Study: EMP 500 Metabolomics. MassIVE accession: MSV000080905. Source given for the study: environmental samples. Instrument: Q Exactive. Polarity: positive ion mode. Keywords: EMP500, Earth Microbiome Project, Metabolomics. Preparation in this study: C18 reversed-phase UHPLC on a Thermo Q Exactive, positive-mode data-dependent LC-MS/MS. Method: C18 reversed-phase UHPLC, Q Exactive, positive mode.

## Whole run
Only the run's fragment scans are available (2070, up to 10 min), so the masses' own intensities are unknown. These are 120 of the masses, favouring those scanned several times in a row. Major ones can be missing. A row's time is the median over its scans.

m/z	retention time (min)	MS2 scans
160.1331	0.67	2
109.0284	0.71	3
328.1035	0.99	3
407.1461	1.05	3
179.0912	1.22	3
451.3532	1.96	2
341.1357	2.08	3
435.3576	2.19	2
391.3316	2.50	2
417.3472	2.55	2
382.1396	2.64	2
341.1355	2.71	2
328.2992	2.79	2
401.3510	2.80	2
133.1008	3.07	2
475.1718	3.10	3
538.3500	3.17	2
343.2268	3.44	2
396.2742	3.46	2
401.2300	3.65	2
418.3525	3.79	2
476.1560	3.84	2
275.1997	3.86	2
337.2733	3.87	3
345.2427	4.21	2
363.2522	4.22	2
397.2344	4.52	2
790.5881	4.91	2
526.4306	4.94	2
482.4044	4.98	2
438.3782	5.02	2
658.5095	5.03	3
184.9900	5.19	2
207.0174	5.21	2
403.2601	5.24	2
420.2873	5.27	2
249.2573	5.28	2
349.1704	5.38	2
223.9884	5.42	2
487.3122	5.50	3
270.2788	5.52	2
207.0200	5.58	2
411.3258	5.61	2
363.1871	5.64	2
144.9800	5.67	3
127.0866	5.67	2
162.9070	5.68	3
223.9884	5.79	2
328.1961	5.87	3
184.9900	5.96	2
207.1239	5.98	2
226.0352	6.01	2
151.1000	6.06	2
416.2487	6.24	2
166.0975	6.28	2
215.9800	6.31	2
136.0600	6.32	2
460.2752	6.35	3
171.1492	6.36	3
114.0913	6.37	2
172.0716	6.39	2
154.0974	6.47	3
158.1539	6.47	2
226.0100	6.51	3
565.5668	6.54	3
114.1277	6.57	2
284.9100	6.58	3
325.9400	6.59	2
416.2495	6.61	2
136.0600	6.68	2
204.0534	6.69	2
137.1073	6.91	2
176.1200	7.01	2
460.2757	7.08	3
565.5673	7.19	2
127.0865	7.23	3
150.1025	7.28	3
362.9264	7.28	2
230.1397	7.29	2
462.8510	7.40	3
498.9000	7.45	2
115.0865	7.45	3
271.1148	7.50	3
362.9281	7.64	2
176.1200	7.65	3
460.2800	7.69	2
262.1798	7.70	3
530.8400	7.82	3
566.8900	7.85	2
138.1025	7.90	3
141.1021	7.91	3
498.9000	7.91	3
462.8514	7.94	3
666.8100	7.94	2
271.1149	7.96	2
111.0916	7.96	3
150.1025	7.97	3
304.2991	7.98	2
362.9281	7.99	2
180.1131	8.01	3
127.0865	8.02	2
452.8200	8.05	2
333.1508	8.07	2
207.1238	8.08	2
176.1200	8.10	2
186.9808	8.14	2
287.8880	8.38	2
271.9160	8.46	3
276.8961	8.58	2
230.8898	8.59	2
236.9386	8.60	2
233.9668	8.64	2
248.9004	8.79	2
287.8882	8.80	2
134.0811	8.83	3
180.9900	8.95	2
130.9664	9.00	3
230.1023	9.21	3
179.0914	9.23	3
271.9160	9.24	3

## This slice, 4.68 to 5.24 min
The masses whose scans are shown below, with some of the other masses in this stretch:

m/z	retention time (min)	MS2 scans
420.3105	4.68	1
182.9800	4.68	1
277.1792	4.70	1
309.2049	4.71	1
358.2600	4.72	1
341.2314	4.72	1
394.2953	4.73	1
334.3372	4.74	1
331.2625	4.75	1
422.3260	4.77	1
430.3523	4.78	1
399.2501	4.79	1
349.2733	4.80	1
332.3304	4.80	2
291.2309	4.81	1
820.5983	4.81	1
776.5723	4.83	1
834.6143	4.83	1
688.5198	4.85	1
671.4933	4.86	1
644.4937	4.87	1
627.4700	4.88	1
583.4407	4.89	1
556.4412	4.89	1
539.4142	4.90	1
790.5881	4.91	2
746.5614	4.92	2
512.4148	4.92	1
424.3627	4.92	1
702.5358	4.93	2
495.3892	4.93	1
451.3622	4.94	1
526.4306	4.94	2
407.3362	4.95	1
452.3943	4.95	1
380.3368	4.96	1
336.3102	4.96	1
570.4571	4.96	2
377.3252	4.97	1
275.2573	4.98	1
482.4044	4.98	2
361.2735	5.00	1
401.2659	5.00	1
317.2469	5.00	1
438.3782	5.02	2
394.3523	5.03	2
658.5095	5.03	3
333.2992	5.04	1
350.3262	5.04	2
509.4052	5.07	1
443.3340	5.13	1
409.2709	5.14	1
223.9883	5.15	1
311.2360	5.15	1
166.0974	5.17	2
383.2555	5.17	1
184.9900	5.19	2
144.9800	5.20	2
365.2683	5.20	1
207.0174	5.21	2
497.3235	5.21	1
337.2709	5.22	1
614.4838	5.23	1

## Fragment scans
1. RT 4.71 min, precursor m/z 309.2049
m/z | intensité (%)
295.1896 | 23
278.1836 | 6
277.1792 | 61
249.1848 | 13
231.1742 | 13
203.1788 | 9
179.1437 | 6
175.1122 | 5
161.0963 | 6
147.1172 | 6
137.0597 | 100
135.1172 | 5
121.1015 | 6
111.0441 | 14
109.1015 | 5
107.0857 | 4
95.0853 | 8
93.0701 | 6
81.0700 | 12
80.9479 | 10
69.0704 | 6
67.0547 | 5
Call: Likely formula C18H28O4 ([M+H]+, ion C18H29O4+). Estimated probability 0.79.
Peak assignments:
- 295.1896: C17H27O4+ loss of CH2
- 277.1792: C17H25O3+ loss of CH4O
- 249.1848: C16H25O2+ loss of C2H4O2
- 231.1742: C16H23O+ loss of C2H6O3
- 203.1788: C15H23+
- 179.1437: C12H19O+
- 175.1122: C12H15O+
- 161.0963: C11H13O+
- 147.1172: C11H15+
- 137.0597: C8H9O2+
- 135.1172: C10H15+
- 121.1015: C9H13+
- 111.0441: C6H7O2+
- 109.1015: C8H13+
- 107.0857: C8H11+
- 95.0853: C7H11+
- 93.0701: C7H9+
- 81.0700: C6H9+
- 69.0704: C5H9+
- 67.0547: C5H7+

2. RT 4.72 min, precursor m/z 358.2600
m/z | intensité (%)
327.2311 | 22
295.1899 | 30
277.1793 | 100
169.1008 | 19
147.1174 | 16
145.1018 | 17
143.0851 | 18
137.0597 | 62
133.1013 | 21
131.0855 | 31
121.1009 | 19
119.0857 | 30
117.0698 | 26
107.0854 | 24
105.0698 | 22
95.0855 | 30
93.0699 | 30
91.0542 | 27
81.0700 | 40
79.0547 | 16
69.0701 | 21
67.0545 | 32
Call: Likely formula C19H32O5 ([M+NH4]+, ion C19H36NO5+). A better scan would help confirm this. Estimated probability 0.75.
Peak assignments:
- 295.1899: C17H27O4+
- 277.1793: C17H25O3+
- 169.1008: C13H13+
- 147.1174: C11H15+
- 145.1018: C11H13+
- 143.0851: C11H11+
- 137.0597: C8H9O2+
- 133.1013: C10H13+
- 131.0855: C10H11+
- 121.1009: C9H13+
- 119.0857: C9H11+
- 117.0698: C9H9+
- 107.0854: C8H11+
- 105.0698: C8H9+
- 95.0855: C7H11+
- 93.0699: C7H9+
- 91.0542: C7H7+
- 81.0700: C6H9+
- 79.0547: C6H7+
- 69.0701: C5H9+
- 67.0545: C5H7+
Ranked candidates for C19H32O5 [M+NH4]+:
- COC(=O)CCCCCCCCCCC1(OC)OC(=O)C(C)=C1C 28%
- not listed 72%

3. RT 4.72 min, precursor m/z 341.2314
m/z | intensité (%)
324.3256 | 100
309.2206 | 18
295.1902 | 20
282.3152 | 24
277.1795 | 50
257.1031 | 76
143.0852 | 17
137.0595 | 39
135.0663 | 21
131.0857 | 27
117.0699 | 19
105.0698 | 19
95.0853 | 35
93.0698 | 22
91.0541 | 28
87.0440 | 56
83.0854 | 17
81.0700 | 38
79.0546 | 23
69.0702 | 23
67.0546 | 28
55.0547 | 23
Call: Tentative composition C19H33O5+. A better scan would help confirm this. Estimated probability 0.81.
Peak assignments:
- 295.1902: C17H27O4+ loss of C2H6O
- 277.1795: C17H25O3+
- 143.0852: C11H11+
- 137.0595: C8H9O2+
- 131.0857: C10H11+
- 117.0699: C9H9+
- 105.0698: C8H9+
- 95.0853: C7H11+
- 93.0698: C7H9+
- 91.0541: C7H7+
- 87.0440: C4H7O2+
- 83.0854: C6H11+
- 81.0700: C6H9+
- 79.0546: C6H7+
- 69.0702: C5H9+
- 67.0546: C5H7+
- 55.0547: C4H7+

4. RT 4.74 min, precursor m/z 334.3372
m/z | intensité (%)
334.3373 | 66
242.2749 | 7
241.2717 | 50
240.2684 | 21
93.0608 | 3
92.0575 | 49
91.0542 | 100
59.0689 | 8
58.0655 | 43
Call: [M]+ of C23H42N; a weak lead is Benzyl-dimethyl-tetradecylammonium, CCCCCCCCCCCCCC[N+](C)(C)Cc1ccccc1 or something close to it. What was isolated is the M+2 isotope of that ion. Estimated probability 0.67.

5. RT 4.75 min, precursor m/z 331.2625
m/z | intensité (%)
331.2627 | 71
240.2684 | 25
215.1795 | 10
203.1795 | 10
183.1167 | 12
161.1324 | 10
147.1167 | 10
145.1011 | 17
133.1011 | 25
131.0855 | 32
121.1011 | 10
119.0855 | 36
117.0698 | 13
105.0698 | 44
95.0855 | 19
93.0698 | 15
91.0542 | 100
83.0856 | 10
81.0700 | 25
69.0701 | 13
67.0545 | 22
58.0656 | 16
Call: Likely formula C22H34O2 ([M+H]+, ion C22H35O2+). Estimated probability 0.80. Class: Fatty Acyls.
Peak assignments:
- 331.2627: C22H35O2+ (precursor)
- 215.1795: C16H23+
- 203.1795: C15H23+
- 161.1324: C12H17+
- 147.1167: C11H15+
- 145.1011: C11H13+
- 133.1011: C10H13+
- 131.0855: C10H11+
- 121.1011: C9H13+
- 119.0855: C9H11+
- 117.0698: C9H9+
- 105.0698: C8H9+
- 95.0855: C7H11+
- 93.0698: C7H9+
- 91.0542: C7H7+
- 83.0856: C6H11+
- 81.0700: C6H9+
- 69.0701: C5H9+
- 67.0545: C5H7+

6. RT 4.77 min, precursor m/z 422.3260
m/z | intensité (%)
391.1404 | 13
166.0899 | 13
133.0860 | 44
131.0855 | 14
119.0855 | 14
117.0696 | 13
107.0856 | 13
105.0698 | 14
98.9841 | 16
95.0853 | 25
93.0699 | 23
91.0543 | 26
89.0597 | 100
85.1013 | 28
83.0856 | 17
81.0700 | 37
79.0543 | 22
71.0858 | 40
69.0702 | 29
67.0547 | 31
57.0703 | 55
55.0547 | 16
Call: Likely formula C25H40O4 ([M+NH4]+, ion C25H44NO4+). Estimated probability 0.73.
Peak assignments:
- 131.0855: C10H11+
- 119.0855: C9H11+
- 117.0696: C9H9+
- 107.0856: C8H11+
- 105.0698: C8H9+
- 95.0853: C7H11+
- 93.0699: C7H9+
- 91.0543: C7H7+
- 85.1013: C6H13+
- 83.0856: C6H11+
- 81.0700: C6H9+
- 79.0543: C6H7+
- 71.0858: C5H11+
- 69.0702: C5H9+
- 67.0547: C5H7+
- 57.0703: C4H9+
- 55.0547: C4H7+

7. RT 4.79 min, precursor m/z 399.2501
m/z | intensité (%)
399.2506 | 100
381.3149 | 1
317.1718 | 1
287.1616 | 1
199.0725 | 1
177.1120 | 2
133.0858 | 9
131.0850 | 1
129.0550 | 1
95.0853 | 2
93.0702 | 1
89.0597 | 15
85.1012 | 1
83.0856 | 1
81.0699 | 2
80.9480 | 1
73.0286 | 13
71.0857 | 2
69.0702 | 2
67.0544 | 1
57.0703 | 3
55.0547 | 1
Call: Likely Tri(butoxyethyl)phosphate, CCCCOCCOP(=O)(OCCOCCCC)OCCOCCCC (C18H39O7P, [M+H]+). A better scan would help confirm this. Estimated probability 0.81.
Peak assignments:
- 399.2506: C18H40O7P+ (precursor)
- 317.1718: C12H30O7P+ loss of C6H10
- 287.1616: C11H28O6P+
- 199.0725: C6H16O5P+
- 177.1120: C8H17O4+
- 133.0858: C6H13O3+
- 131.0850: C10H11+
- 129.0550: C6H9O3+
- 95.0853: C7H11+
- 93.0702: C7H9+
- 89.0597: C4H9O2+
- 85.1012: C6H13+
- 83.0856: C6H11+
- 81.0699: C6H9+
- 73.0286: C3H5O2+
- 71.0857: C5H11+
- 69.0702: C5H9+
- 67.0544: C5H7+
- 57.0703: C4H9+
- 55.0547: C4H7+
Ranked candidates for C18H39O7P [M+H]+:
- Tri(butoxyethyl)phosphate, CCCCOCCOP(=O)(OCCOCCCC)OCCOCCCC 81%
- not listed 19%

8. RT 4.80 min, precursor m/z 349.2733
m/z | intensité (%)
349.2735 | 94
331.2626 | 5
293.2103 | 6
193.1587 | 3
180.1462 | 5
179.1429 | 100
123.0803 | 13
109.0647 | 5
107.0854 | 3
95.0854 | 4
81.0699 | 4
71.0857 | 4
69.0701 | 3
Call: [M+H]+ of C22H36O3; a weak lead is 12,15-Epoxy-13,14-dimethyleicosa-10,12,14-trienoic acid, CCCCCc1oc(C=CCCCCCCCCC(=O)O)c(C)c1C or something close to it. Estimated probability 0.51.
Peak assignments:
- 349.2735: C22H37O3+ (precursor)
- 331.2626: C22H35O2+ loss of H2O
- 293.2103: C18H29O3+ loss of C4H8
- 179.1429: C12H19O+
- 123.0803: C8H11O+
- 109.0647: C7H9O+
- 95.0854: C7H11+
Ranked candidates for C22H36O3 [M+H]+:
- 12,15-Epoxy-13,14-dimethyleicosa-10,12,14-trienoic acid, CCCCCc1oc(C=CCCCCCCCCC(=O)O)c(C)c1C 44%
- 10-(4-octylfuran-3-yl)dec-8-enoic acid, CCCCCCCCc1cocc1CC=CCCCCCCC(=O)O 4%
- not listed 52%

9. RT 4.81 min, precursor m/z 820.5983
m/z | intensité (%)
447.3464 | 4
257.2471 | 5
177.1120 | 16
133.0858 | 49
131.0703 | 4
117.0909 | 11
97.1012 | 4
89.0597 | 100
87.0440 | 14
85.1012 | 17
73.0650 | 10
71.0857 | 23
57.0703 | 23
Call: Likely formula C40H82O15 ([M+NH4]+, ion C40H86NO15+). Estimated probability 0.88.
Peak assignments:
- 447.3464: C28H47O4+
- 257.2471: C16H33O2+
- 177.1120: C8H17O4+
- 133.0858: C6H13O3+
- 117.0909: C6H13O2+
- 89.0597: C4H9O2+
- 87.0440: C4H7O2+
- 85.1012: C6H13+
- 73.0650: C4H9O+
- 71.0857: C5H11+
- 57.0703: C4H9+
Ranked candidates for C40H82O15 [M+NH4]+:
- CCCCCCCCCCCCOCCOCCOCCOCCOCCOCCOCCOCCOCCOCCOCCOCCOCCOCCO 42%
- not listed 58%

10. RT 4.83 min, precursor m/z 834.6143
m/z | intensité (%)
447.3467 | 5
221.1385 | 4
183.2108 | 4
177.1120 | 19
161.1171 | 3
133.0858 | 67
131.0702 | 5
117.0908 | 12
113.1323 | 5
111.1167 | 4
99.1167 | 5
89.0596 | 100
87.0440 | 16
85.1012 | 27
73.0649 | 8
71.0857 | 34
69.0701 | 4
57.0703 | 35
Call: Likely formula C41H84O15 ([M+NH4]+, ion C41H88NO15+). Estimated probability 0.83. Class: Organooxygen compounds.
Peak assignments:
- 447.3467: C28H47O4+
- 221.1385: C10H21O5+
- 177.1120: C8H17O4+
- 133.0858: C6H13O3+
- 131.0702: C6H11O3+
- 117.0908: C6H13O2+
- 113.1323: C8H17+
- 99.1167: C7H15+
- 89.0596: C4H9O2+
- 87.0440: C4H7O2+
- 85.1012: C6H13+
- 73.0649: C4H9O+
- 71.0857: C5H11+
- 69.0701: C5H9+
- 57.0703: C4H9+
Ranked candidates for C41H84O15 [M+NH4]+:
- CCCCCCCCCCCCCOCCOCCOCCOCCOCCOCCOCCOCCOCCOCCOCCOCCOCCOCCO 28%
- CC(C)CCCCCCCCCCOCCOCCOCCOCCOCCOCCOCCOCCOCCOCCOCCOCCOCCOCCO 6%
- not listed 66%

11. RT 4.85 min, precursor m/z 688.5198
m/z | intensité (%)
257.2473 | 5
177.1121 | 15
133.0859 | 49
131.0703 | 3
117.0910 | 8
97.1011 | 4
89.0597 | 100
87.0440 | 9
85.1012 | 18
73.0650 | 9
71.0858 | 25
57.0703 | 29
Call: [M+NH4]+ of C34H70O12; a weak lead is CCCCCCCCCCCCOCCOCCOCCOCCOCCOCCOCCOCCOCCOCCOCCO or something close to it. Estimated probability 0.57. Class: Organooxygen compounds.
Peak assignments:
- 257.2473: C16H33O2+
- 177.1121: C8H17O4+
- 133.0859: C6H13O3+
- 117.0910: C6H13O2+
- 89.0597: C4H9O2+
- 87.0440: C4H7O2+
- 85.1012: C6H13+
- 73.0650: C4H9O+
- 71.0858: C5H11+
- 57.0703: C4H9+

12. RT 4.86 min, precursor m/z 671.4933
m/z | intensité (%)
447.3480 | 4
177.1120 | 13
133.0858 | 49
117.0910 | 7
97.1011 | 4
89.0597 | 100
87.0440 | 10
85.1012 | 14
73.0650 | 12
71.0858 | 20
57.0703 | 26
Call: Elutes with scan 11, and the two masses fit one molecule, C34H70O12, as [M+NH4]+ there and [M+H]+ here. [M+H]+ of C34H70O12; a weak lead is CCCCCCCCCCCCOCCOCCOCCOCCOCCOCCOCCOCCOCCOCCOCCO or something close to it. Estimated probability 0.53. Class: Organooxygen compounds.
Peak assignments:
- 177.1120: C8H17O4+
- 133.0858: C6H13O3+
- 117.0910: C6H13O2+
- 89.0597: C4H9O2+
- 87.0440: C4H7O2+
- 85.1012: C6H13+
- 73.0650: C4H9O+
- 71.0858: C5H11+
- 57.0703: C4H9+

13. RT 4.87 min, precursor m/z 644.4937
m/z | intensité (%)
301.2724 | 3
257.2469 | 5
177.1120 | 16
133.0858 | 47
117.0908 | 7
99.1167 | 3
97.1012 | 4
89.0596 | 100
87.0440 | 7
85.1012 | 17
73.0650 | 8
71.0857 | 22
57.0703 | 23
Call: [M+NH4]+ of C32H66O11; a weak lead is CCCCCCCCCCCCOCCOCCOCCOCCOCCOCCOCCOCCOCCOCCO or something close to it. Estimated probability 0.54.
Peak assignments:
- 257.2469: C16H33O2+
- 177.1120: C8H17O4+
- 133.0858: C6H13O3+
- 117.0908: C6H13O2+
- 89.0596: C4H9O2+
- 87.0440: C4H7O2+
- 85.1012: C6H13+
- 73.0650: C4H9O+
- 71.0857: C5H11+
- 57.0703: C4H9+

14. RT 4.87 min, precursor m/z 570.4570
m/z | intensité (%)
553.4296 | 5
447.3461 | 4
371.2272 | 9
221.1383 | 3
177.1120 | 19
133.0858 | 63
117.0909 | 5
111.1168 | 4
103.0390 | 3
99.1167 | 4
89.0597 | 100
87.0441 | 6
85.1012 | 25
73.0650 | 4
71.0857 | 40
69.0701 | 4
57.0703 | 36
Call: [M+NH4]+ of C29H60O9; a weak lead is CCCCCCCCCCCCCOCCOCCOCCOCCOCCOCCOCCOCCO or something close to it. Estimated probability 0.52.
Peak assignments:
- 553.4296: C29H61O9+ loss of NH3
- 371.2272: C16H35O9+
- 177.1120: C8H17O4+
- 133.0858: C6H13O3+
- 117.0909: C6H13O2+
- 111.1168: C8H15+
- 99.1167: C7H15+
- 89.0597: C4H9O2+
- 87.0441: C4H7O2+
- 85.1012: C6H13+
- 71.0857: C5H11+
- 69.0701: C5H9+
- 57.0703: C4H9+
Ranked candidates for C29H60O9 [M+NH4]+:
- CCCCCCCCCCCCCOCCOCCOCCOCCOCCOCCOCCOCCO 41%
- CC(C)CCCCCCCCCCOCCOCCOCCOCCOCCOCCOCCOCCO 10%
- not listed 49%

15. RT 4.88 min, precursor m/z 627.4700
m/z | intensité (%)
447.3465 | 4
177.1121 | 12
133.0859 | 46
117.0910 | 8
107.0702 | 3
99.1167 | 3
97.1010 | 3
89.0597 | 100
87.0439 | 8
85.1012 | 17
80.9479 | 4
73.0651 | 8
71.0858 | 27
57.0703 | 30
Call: [M+H]+ of C32H66O11; a weak lead is CCCCCCCCCCCCOCCOCCOCCOCCOCCOCCOCCOCCOCCOCCO or something close to it. Estimated probability 0.54. Class: Organooxygen compounds.
Peak assignments:
- 177.1121: C8H17O4+
- 133.0859: C6H13O3+
- 117.0910: C6H13O2+
- 89.0597: C4H9O2+
- 87.0439: C4H7O2+
- 85.1012: C6H13+
- 73.0651: C4H9O+
- 71.0858: C5H11+
- 57.0703: C4H9+

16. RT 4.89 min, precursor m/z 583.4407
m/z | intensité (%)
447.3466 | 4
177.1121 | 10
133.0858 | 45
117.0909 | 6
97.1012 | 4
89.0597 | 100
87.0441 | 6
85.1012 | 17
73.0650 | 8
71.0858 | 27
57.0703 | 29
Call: [M+H]+ of C30H62O10; probably Polidocanol, CCCCCCCCCCCCOCCOCCOCCOCCOCCOCCOCCOCCOCCO or a near isomer. Estimated probability 0.87. Class: Organooxygen compounds.
Peak assignments:
- 177.1121: C8H17O4+
- 133.0858: C6H13O3+
- 117.0909: C6H13O2+
- 89.0597: C4H9O2+
- 87.0441: C4H7O2+
- 85.1012: C6H13+
- 73.0650: C4H9O+
- 71.0858: C5H11+
- 57.0703: C4H9+

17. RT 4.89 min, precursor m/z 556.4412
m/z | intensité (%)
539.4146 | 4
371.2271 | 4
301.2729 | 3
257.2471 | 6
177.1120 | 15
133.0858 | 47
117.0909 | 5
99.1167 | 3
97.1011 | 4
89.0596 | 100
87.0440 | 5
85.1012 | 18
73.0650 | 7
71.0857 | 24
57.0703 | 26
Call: [M+NH4]+ of C28H58O9; probably Octaethylene glycol monododecyl ether, CCCCCCCCCCCCOCCOCCOCCOCCOCCOCCOCCOCCO or a near isomer. Estimated probability 0.74. Class: Organooxygen compounds.
Peak assignments:
- 257.2471: C16H33O2+
- 177.1120: C8H17O4+
- 133.0858: C6H13O3+
- 117.0909: C6H13O2+
- 89.0596: C4H9O2+
- 87.0440: C4H7O2+
- 85.1012: C6H13+
- 73.0650: C4H9O+
- 71.0857: C5H11+
- 57.0703: C4H9+

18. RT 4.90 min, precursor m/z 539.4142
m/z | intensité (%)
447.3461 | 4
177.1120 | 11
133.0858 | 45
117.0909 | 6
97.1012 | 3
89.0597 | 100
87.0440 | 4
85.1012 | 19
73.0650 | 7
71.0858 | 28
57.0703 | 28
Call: Comes out with scan 17, and the two masses fit one molecule, C28H58O9, as [M+NH4]+ there and [M+H]+ here. [M+H]+ of C28H58O9; probably Octaethylene glycol monododecyl ether, CCCCCCCCCCCCOCCOCCOCCOCCOCCOCCOCCOCCO or a near isomer. Estimated probability 0.71. Class: Organooxygen compounds.
Peak assignments:
- 177.1120: C8H17O4+
- 133.0858: C6H13O3+
- 117.0909: C6H13O2+
- 89.0597: C4H9O2+
- 87.0440: C4H7O2+
- 85.1012: C6H13+
- 73.0650: C4H9O+
- 71.0858: C5H11+
- 57.0703: C4H9+

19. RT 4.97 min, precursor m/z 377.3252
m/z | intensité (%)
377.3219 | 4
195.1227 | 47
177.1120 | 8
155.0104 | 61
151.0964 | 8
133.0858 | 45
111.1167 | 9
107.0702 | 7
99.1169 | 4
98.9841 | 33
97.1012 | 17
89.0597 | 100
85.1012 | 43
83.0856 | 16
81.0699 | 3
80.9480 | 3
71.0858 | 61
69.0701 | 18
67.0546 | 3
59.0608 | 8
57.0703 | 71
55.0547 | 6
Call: [M+H]+ of C21H44O5; a weak lead is 2-[2-[2-(2-tridecoxyethoxy)ethoxy]ethoxy]ethanol, CCCCCCCCCCCCCOCCOCCOCCOCCO or something close to it. Estimated probability 0.56. Class: Organooxygen compounds.
Peak assignments:
- 377.3219: C21H45O5+ (precursor)
- 195.1227: C8H19O5+
- 151.0964: C6H15O4+
- 111.1167: C8H15+
- 107.0702: C4H11O3+
- 99.1169: C7H15+
- 97.1012: C7H13+
- 85.1012: C6H13+
- 83.0856: C6H11+
- 71.0858: C5H11+
- 69.0701: C5H9+
- 57.0703: C4H9+
- 55.0547: C4H7+

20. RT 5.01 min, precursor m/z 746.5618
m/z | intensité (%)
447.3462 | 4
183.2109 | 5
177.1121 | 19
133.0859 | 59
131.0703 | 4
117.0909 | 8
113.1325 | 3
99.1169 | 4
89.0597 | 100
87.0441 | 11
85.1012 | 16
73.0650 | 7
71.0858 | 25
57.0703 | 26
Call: Likely formula C37H76O13 ([M+NH4]+, ion C37H80NO13+). Estimated probability 0.98. Class: Organooxygen compounds.
Peak assignments:
- 183.2109: C13H27+
- 177.1121: C8H17O4+
- 133.0859: C6H13O3+
- 117.0909: C6H13O2+
- 89.0597: C4H9O2+
- 87.0441: C4H7O2+
- 85.1012: C6H13+
- 73.0650: C4H9O+
- 71.0858: C5H11+
- 57.0703: C4H9+

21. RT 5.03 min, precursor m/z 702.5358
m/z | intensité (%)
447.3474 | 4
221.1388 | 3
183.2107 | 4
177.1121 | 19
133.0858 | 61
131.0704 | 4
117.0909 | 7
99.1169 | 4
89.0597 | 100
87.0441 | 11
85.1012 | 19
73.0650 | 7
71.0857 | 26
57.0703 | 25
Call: Likely formula C35H72O12 ([M+NH4]+, ion C35H76NO12+). Estimated probability 0.96. Class: Organooxygen compounds.
Peak assignments:
- 183.2107: C13H27+
- 177.1121: C8H17O4+
- 133.0858: C6H13O3+
- 117.0909: C6H13O2+
- 89.0597: C4H9O2+
- 87.0441: C4H7O2+
- 85.1012: C6H13+
- 73.0650: C4H9O+
- 71.0857: C5H11+
- 57.0703: C4H9+

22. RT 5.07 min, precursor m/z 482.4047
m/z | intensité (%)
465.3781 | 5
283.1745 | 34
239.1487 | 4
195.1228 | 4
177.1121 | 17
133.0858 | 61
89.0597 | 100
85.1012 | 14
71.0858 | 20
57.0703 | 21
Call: Likely formula C25H52O7 ([M+NH4]+, ion C25H56NO7+). Estimated probability 1.00.
Peak assignments:
- 465.3781: C25H53O7+ loss of NH3
- 283.1745: C12H27O7+
- 85.1012: C6H13+
- 71.0858: C5H11+
- 57.0703: C4H9+

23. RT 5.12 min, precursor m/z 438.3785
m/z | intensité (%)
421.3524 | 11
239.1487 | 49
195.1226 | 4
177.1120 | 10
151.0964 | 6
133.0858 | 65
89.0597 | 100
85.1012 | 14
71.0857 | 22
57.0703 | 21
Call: Likely formula C23H48O6 ([M+NH4]+, ion C23H52NO6+). Estimated probability 0.91.
Peak assignments:
- 421.3524: C23H49O6+ loss of NH3
- 239.1487: C10H23O6+
- 195.1226: C8H19O5+
- 151.0964: C6H15O4+
- 85.1012: C6H13+
- 71.0857: C5H11+
- 57.0703: C4H9+

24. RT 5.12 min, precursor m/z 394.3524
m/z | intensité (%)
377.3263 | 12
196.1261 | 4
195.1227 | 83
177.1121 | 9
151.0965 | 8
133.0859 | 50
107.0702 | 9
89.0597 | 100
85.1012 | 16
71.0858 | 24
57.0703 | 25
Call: Comes out with scan 19, and the two masses fit one molecule, C21H44O5, as [M+H]+ there and [M+NH4]+ here. So this ion is probably C21H48NO5+.
Peak assignments:
- 377.3263: C21H45O5+ loss of NH3
- 195.1227: C8H19O5+
- 151.0965: C6H15O4+
- 107.0702: C4H11O3+
- 85.1012: C6H13+
- 71.0858: C5H11+
- 57.0703: C4H9+

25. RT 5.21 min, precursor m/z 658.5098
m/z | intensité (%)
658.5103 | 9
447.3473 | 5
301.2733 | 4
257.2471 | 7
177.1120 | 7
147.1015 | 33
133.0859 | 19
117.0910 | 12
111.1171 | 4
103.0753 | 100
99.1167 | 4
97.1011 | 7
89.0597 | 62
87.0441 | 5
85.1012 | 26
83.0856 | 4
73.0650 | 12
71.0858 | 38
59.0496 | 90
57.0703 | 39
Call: Likely formula C33H68O11 ([M+NH4]+, ion C33H72NO11+). Estimated probability 1.00.
Peak assignments:
- 658.5103: C33H72NO11+ (precursor)
- 257.2471: C16H33O2+
- 177.1120: C8H17O4+
- 147.1015: C7H15O3+
- 133.0859: C6H13O3+
- 117.0910: C6H13O2+
- 103.0753: C5H11O2+
- 99.1167: C7H15+
- 97.1011: C7H13+
- 89.0597: C4H9O2+
- 87.0441: C4H7O2+
- 85.1012: C6H13+
- 73.0650: C4H9O+
- 71.0858: C5H11+
- 59.0496: C3H7O+
- 57.0703: C4H9+
Ranked candidates for C33H68O11 [M+NH4]+:
- CCCCCCCCCCCCOCCOCCOCCOCCOCCOCCOCCOCCOCCOCCOC 50%
- CCCCCCCCCCCCOCCOCCCOCCOCCOCCOCCOCCOCCOCCOCCO 7%
- CCCCCCCCCCCCOCCOCCOCCOCCOCCOCCOCCOCCOCCOCCCO 3%
- not listed 40%

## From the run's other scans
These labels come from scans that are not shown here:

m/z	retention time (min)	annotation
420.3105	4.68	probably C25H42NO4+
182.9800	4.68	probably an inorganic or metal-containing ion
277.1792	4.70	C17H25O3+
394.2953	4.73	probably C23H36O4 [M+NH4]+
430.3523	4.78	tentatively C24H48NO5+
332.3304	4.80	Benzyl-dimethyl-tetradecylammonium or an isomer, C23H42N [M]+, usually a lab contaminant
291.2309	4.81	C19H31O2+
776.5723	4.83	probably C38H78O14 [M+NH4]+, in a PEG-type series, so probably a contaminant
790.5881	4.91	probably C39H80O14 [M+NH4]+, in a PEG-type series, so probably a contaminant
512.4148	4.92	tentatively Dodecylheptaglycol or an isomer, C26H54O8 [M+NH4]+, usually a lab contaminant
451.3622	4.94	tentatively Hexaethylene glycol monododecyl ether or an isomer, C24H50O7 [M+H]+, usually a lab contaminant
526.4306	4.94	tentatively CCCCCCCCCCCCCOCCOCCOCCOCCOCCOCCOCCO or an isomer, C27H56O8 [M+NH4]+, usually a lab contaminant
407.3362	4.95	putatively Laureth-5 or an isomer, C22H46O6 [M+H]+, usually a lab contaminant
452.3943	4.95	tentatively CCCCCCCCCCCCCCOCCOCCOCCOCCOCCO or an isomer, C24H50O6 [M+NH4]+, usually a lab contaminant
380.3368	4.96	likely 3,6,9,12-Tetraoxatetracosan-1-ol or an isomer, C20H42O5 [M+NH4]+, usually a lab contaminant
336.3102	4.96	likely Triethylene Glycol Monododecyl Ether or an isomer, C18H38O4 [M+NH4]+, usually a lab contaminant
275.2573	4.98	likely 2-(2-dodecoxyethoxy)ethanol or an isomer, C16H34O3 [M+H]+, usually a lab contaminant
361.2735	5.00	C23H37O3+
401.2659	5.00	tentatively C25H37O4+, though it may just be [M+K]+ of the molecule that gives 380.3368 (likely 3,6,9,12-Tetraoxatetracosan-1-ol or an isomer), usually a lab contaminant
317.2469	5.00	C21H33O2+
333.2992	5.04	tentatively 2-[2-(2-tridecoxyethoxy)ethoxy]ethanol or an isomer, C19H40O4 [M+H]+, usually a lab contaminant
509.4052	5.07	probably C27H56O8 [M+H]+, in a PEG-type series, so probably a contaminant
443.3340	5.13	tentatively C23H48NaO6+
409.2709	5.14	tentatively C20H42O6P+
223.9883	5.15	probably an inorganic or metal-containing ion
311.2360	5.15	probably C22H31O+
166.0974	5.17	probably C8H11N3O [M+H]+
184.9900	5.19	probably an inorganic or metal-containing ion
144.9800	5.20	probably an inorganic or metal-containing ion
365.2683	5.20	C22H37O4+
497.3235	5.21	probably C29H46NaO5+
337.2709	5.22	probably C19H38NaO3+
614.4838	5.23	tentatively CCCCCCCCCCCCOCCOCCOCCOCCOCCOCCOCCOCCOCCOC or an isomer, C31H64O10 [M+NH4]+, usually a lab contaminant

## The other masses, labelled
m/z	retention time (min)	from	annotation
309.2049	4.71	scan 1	probably C18H28O4 [M+H]+
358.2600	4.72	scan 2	probably C19H32O5 [M+NH4]+
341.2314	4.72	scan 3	tentatively C19H33O5+
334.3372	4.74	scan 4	perhaps an isotope peak of C23H42N+
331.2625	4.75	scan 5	probably C22H34O2 [M+H]+
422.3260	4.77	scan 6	probably C25H40O4 [M+NH4]+
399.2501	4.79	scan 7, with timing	likely Tri(butoxyethyl)phosphate, C18H39O7P [M+H]+, usually a lab contaminant, though it may just be [M+Na]+ of the molecule that gives 394.2953 (C23H36O4)
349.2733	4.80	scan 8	tentatively 12,15-Epoxy-13,14-dimethyleicosa-10,12,14-trienoic acid or an isomer, C22H36O3 [M+H]+
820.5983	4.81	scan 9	probably C40H82O15 [M+NH4]+, in a PEG-type series, so probably a contaminant
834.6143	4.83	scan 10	probably C41H84O15 [M+NH4]+, in a PEG-type series, so probably a contaminant
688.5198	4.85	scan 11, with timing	probably [M+NH4]+ of the molecule that gives 671.4933 (C34H70O12), usually a lab contaminant
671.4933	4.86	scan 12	tentatively CCCCCCCCCCCCOCCOCCOCCOCCOCCOCCOCCOCCOCCOCCOCCO or an isomer, C34H70O12 [M+H]+, usually a lab contaminant
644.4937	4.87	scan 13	tentatively CCCCCCCCCCCCOCCOCCOCCOCCOCCOCCOCCOCCOCCOCCO or an isomer, C32H66O11 [M+NH4]+, usually a lab contaminant
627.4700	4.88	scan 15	tentatively CCCCCCCCCCCCOCCOCCOCCOCCOCCOCCOCCOCCOCCOCCO or an isomer, C32H66O11 [M+H]+, usually a lab contaminant
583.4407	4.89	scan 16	likely Polidocanol or an isomer, C30H62O10 [M+H]+, usually a lab contaminant
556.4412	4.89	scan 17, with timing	probably [M+NH4]+ of the molecule that gives 539.4142 (likely Octaethylene glycol monododecyl ether or an isomer), usually a lab contaminant
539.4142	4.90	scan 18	likely Octaethylene glycol monododecyl ether or an isomer, C28H58O9 [M+H]+, usually a lab contaminant
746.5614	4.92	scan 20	probably C37H76O13 [M+NH4]+, in a PEG-type series, so probably a contaminant
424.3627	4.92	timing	probably [M+NH4]+ of the molecule that gives 407.3362 (putatively Laureth-5 or an isomer), usually a lab contaminant
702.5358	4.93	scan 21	probably C35H72O12 [M+NH4]+, in a PEG-type series, so probably a contaminant
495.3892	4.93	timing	probably [M+H]+ of the molecule that gives 512.4148 (tentatively Dodecylheptaglycol or an isomer), usually a lab contaminant
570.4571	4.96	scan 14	tentatively CCCCCCCCCCCCCOCCOCCOCCOCCOCCOCCOCCOCCO or an isomer, C29H60O9 [M+NH4]+, usually a lab contaminant
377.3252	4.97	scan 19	tentatively 2-[2-[2-(2-tridecoxyethoxy)ethoxy]ethoxy]ethanol or an isomer, C21H44O5 [M+H]+, usually a lab contaminant
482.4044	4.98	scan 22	probably C25H52O7 [M+NH4]+, in a PEG-type series, so probably a contaminant
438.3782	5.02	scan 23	probably C23H48O6 [M+NH4]+, in a PEG-type series, so probably a contaminant
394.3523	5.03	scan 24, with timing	probably [M+NH4]+ of the molecule that gives 377.3252 (C21H44O5), usually a lab contaminant
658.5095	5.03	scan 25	probably C33H68O11 [M+NH4]+, in a PEG-type series, so probably a contaminant
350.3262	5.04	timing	probably [M+NH4]+ of the molecule that gives 333.2992 (tentatively 2-[2-(2-tridecoxyethoxy)ethoxy]ethanol or an isomer), usually a lab contaminant
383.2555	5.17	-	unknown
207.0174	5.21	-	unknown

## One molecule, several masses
- At 4.86 min, 2 masses probably come from one molecule, tentatively CCCCCCCCCCCCOCCOCCOCCOCCOCCOCCOCCOCCOCCOCCOCCO or an isomer (C34H70O12), usually a lab contaminant: 671.4933 [M+H]+ and 688.5198 [M+NH4]+.
- At 4.90 min, 2 masses probably come from one molecule, likely Octaethylene glycol monododecyl ether or an isomer (C28H58O9), usually a lab contaminant: 539.4142 [M+H]+ and 556.4412 [M+NH4]+.
- At 4.92 min, 2 masses probably come from one molecule, tentatively Dodecylheptaglycol or an isomer (C26H54O8), usually a lab contaminant: 512.4148 [M+NH4]+ and 495.3892 [M+H]+.
- At 4.95 min, 2 masses probably come from one molecule, putatively Laureth-5 or an isomer (C22H46O6), usually a lab contaminant: 407.3362 [M+H]+ and 424.3627 [M+NH4]+.
- At 4.97 min, 2 masses probably come from one molecule, tentatively 2-[2-[2-(2-tridecoxyethoxy)ethoxy]ethoxy]ethanol or an isomer (C21H44O5), usually a lab contaminant: 377.3252 [M+H]+ and 394.3523 [M+NH4]+.
- At 5.04 min, 2 masses probably come from one molecule, tentatively 2-[2-(2-tridecoxyethoxy)ethoxy]ethanol or an isomer (C19H40O4), usually a lab contaminant: 333.2992 [M+H]+ and 350.3262 [M+NH4]+.